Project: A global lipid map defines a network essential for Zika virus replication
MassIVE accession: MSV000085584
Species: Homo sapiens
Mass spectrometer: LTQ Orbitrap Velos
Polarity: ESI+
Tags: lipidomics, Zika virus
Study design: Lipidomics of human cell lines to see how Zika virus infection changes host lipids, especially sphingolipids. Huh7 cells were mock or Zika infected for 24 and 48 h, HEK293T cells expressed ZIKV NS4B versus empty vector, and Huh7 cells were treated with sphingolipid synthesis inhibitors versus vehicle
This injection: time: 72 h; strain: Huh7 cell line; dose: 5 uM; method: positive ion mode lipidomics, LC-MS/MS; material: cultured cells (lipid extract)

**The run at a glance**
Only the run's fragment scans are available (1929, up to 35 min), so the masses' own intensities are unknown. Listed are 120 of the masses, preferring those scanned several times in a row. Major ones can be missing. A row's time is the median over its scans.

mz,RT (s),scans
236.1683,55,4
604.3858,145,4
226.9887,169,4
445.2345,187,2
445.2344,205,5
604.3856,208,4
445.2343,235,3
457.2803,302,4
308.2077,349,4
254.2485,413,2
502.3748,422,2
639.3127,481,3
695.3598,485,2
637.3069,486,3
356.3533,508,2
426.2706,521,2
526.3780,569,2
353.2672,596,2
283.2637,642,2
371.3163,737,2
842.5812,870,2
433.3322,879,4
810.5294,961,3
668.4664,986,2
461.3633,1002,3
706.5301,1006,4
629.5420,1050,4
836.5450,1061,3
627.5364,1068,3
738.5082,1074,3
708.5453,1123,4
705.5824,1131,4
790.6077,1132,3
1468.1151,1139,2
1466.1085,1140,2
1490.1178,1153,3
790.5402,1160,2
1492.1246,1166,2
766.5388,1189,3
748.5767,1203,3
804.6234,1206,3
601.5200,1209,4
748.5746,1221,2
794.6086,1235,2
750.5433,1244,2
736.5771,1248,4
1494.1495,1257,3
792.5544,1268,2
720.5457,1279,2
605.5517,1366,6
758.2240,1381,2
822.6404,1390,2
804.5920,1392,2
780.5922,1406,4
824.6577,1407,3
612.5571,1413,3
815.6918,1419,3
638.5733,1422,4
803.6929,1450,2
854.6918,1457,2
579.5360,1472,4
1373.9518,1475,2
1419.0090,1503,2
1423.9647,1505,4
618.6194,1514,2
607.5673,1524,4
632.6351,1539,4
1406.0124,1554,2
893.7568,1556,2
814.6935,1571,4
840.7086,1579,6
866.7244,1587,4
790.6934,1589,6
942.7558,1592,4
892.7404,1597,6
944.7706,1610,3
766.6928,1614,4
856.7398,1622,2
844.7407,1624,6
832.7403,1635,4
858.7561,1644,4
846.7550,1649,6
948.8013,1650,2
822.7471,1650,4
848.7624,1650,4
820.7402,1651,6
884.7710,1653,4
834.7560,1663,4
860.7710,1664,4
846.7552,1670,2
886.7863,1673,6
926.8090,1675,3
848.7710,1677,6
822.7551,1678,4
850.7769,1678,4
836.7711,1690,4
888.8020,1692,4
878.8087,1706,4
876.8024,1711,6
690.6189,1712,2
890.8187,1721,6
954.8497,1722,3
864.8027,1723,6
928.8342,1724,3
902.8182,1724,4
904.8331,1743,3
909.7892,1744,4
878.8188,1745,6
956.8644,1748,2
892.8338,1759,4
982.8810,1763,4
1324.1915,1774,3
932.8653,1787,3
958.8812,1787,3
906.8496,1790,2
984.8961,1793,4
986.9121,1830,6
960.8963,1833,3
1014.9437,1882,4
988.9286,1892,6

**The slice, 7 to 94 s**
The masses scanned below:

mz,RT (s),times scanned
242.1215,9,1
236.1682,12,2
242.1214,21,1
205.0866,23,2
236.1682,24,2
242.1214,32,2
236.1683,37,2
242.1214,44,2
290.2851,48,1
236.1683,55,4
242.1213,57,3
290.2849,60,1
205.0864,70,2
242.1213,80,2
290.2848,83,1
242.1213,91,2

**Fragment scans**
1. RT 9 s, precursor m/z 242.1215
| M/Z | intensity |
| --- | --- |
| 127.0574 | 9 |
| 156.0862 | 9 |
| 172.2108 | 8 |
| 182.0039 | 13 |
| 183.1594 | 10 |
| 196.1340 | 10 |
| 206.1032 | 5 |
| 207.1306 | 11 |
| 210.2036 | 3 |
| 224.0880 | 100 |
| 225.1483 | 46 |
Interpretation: Ion C12H20NO2S+, likely [M+H]+ of C12H19NO2S; structure open. This scan alone may not settle the call. Estimated probability 0.73.

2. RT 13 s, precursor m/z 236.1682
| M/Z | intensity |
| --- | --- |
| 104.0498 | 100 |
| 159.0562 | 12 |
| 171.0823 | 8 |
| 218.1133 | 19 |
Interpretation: Formula candidates: C11H26NO2S+, score 0.14. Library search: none.

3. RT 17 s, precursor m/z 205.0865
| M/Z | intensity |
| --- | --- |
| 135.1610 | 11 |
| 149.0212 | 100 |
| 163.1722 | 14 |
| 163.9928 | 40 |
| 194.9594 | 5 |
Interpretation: Tentative composition C12H13O3+. Some main peaks are unassigned, so the spectrum may be mixed.

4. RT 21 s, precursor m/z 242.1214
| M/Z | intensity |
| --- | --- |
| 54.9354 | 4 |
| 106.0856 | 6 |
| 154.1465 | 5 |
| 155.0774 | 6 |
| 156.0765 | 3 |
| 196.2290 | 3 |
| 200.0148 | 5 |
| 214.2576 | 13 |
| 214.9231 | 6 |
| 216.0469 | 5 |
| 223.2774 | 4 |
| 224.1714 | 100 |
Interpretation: Tentative composition C12H20NO2S+. This scan alone may not settle the call. Some main peaks are unassigned, so the spectrum may be mixed.

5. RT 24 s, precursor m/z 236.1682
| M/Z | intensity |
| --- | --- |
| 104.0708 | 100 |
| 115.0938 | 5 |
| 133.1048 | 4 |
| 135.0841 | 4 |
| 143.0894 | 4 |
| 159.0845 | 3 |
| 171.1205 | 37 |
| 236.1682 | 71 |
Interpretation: Small ions: 104.0708 C4H10NO2+. Formula candidates: C11H26NO2S+, score 0.89. Top candidate: [M+H]+ of C11H25NO2S. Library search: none.

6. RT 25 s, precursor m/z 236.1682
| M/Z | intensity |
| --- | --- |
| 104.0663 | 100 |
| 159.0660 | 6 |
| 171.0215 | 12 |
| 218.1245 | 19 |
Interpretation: Formula candidates: C11H26NO2S+, score 0.23. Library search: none.

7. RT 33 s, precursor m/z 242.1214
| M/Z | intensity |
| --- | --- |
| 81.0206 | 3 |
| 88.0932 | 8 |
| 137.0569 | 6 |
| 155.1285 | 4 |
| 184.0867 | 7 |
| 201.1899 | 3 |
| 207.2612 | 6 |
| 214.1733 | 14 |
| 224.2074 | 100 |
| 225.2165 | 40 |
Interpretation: Tentative composition C12H20NO2S+. This scan alone may not settle the call. Some main peaks are unassigned, so the spectrum may be mixed.

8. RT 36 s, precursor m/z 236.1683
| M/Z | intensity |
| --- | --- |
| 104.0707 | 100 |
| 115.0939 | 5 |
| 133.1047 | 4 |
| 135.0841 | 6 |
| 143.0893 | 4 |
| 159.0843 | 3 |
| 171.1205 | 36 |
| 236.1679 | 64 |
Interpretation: Small ions: 104.0707 C4H10NO2+. Formula candidates: C11H26NO2S+, score 0.89. Top candidate: [M+H]+ of C11H25NO2S. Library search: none.

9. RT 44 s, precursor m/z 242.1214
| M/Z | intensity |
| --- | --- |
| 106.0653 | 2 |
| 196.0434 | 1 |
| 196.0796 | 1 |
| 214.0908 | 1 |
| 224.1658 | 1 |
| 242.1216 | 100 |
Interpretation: Neutral losses: C2H4 to 214.0908, C2H6O to 196.0796. Tentative composition C12H20NO2S+. Estimated probability 0.64.

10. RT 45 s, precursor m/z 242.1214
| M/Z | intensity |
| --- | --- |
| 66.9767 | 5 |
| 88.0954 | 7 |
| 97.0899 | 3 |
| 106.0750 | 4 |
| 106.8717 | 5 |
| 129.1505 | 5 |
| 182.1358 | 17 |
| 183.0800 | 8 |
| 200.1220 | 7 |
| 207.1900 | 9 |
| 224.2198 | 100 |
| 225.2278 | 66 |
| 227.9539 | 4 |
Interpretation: Tentative composition C12H20NO2S+. This scan alone may not settle the call. Some main peaks are unassigned, so the spectrum may be mixed.

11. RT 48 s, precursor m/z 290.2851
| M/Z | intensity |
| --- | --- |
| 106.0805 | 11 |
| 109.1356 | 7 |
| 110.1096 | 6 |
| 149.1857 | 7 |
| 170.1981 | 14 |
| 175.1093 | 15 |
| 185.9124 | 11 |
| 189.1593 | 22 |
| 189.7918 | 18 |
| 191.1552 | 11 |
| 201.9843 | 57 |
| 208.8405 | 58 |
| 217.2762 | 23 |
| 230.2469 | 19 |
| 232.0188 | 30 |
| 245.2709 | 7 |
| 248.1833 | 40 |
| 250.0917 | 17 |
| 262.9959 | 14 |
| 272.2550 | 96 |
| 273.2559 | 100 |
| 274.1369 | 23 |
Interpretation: Tentative composition C20H36N+. Some main peaks are unassigned, so the spectrum may be mixed.

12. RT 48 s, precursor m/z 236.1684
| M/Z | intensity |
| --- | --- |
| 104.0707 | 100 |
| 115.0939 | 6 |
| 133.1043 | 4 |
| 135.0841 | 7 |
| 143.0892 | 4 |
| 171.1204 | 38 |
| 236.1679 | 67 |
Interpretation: Small ions: 104.0707 C4H10NO2+. Formula candidates: C11H26NO2S+, score 0.88. Top candidate: [M+H]+ of C11H25NO2S. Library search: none.

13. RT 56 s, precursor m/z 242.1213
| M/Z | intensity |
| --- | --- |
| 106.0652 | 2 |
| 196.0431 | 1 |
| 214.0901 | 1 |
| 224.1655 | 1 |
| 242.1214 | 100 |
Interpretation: Neutral losses: C2H4 to 214.0901. Tentative composition C12H20NO2S+. Estimated probability 0.64. Class: Benzene and substituted derivatives.

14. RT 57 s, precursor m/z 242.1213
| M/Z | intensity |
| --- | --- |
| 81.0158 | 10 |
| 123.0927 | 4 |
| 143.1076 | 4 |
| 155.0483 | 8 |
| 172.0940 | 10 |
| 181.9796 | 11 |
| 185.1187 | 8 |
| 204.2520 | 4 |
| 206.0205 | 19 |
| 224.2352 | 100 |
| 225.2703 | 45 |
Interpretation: Tentative composition C12H20NO2S+. This scan alone may not settle the call. Some main peaks are unassigned, so the spectrum may be mixed.

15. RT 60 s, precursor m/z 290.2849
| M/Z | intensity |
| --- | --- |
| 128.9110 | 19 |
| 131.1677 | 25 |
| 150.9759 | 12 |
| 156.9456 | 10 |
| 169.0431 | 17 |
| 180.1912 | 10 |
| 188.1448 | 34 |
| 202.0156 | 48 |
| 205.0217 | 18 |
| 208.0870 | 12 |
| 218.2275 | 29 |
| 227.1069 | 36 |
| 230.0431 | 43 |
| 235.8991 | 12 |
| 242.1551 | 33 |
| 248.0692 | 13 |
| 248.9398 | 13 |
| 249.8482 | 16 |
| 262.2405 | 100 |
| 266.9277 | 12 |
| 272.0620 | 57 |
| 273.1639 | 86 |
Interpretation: Tentative composition C20H36N+. This scan alone may not settle the call. Some main peaks are unassigned, so the spectrum may be mixed.

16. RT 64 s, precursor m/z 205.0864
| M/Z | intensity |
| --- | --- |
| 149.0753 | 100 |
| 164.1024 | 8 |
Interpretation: Reads as inorganic or metal-containing ion. This scan alone may not settle the call. Estimated probability 0.78.

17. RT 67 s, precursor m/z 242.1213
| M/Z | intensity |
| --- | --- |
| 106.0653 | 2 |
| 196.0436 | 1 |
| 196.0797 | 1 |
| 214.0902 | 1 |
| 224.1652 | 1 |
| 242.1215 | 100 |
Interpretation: Neutral losses: C2H4 to 214.0902, C2H6O to 196.0797. Ion C12H20NO2S+, likely [M+H]+ of C12H19NO2S; structure open. Estimated probability 0.83. Class: Benzene and substituted derivatives.

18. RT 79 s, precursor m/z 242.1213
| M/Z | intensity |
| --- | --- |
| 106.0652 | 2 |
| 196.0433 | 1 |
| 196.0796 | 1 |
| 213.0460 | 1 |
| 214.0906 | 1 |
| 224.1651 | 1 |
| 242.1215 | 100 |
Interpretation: Neutral losses: C2H4 to 214.0906, C2H6O to 196.0796. Ion C12H20NO2S+, likely [M+H]+ of C12H19NO2S; structure open. This scan alone may not settle the call. Estimated probability 0.77.

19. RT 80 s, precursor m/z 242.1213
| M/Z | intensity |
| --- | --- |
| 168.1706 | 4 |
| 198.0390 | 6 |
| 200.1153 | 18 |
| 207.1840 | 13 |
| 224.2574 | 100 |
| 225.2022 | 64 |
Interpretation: Tentative composition C12H20NO2S+. This scan alone may not settle the call. Some main peaks are unassigned, so the spectrum may be mixed.

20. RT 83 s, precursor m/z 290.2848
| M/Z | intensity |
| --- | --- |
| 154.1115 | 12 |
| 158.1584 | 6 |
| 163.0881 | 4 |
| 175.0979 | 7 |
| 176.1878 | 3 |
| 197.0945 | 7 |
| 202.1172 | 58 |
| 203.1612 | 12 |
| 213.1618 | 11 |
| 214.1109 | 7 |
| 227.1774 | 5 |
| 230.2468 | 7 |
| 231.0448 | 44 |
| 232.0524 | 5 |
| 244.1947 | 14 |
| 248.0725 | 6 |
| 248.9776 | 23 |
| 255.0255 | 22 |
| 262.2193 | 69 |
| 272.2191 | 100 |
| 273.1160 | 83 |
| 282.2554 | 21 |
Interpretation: Tentative composition C20H36N+. This scan alone may not settle the call. Some main peaks are unassigned, so the spectrum may be mixed.

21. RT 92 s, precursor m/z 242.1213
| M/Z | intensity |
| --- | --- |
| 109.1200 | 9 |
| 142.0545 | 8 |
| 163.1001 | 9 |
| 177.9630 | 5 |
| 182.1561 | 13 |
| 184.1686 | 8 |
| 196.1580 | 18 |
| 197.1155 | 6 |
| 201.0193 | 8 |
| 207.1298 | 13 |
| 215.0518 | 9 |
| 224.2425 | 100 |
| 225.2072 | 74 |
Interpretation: Tentative composition C12H20NO2S+. This scan alone may not settle the call. Some main peaks are unassigned, so the spectrum may be mixed.

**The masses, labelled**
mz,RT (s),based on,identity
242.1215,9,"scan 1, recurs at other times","probably C12H19NO2S [M+H]+ (perhaps background, or a peak's tail)"
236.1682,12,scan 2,unknown
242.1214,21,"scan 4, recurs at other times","tentatively C12H20NO2S+ (the spectrum may be mixed) (perhaps background, or a peak's tail)"
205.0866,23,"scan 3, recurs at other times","tentatively C12H13O3+ (the spectrum may be mixed) (perhaps background, or a peak's tail)"
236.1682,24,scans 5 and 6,unknown
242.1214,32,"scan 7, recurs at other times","tentatively C12H20NO2S+ (the spectrum may be mixed) (perhaps background, or a peak's tail)"
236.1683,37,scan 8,unknown
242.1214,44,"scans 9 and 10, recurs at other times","tentatively C12H20NO2S+ (perhaps background, or a peak's tail)"
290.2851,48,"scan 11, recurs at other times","tentatively C20H36N+ (the spectrum may be mixed) (perhaps background, or a peak's tail)"
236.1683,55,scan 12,unknown
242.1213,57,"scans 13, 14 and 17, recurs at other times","probably C12H19NO2S [M+H]+ (perhaps background, or a peak's tail)"
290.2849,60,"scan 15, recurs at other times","tentatively C20H36N+ (the spectrum may be mixed) (perhaps background, or a peak's tail)"
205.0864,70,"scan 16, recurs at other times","probably an inorganic or metal-containing ion (perhaps background, or a peak's tail)"
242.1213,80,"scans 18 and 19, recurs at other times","probably C12H19NO2S [M+H]+ (perhaps background, or a peak's tail)"
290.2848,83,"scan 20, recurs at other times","tentatively C20H36N+ (the spectrum may be mixed) (perhaps background, or a peak's tail)"
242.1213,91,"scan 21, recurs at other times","tentatively C12H20NO2S+ (the spectrum may be mixed) (perhaps background, or a peak's tail)"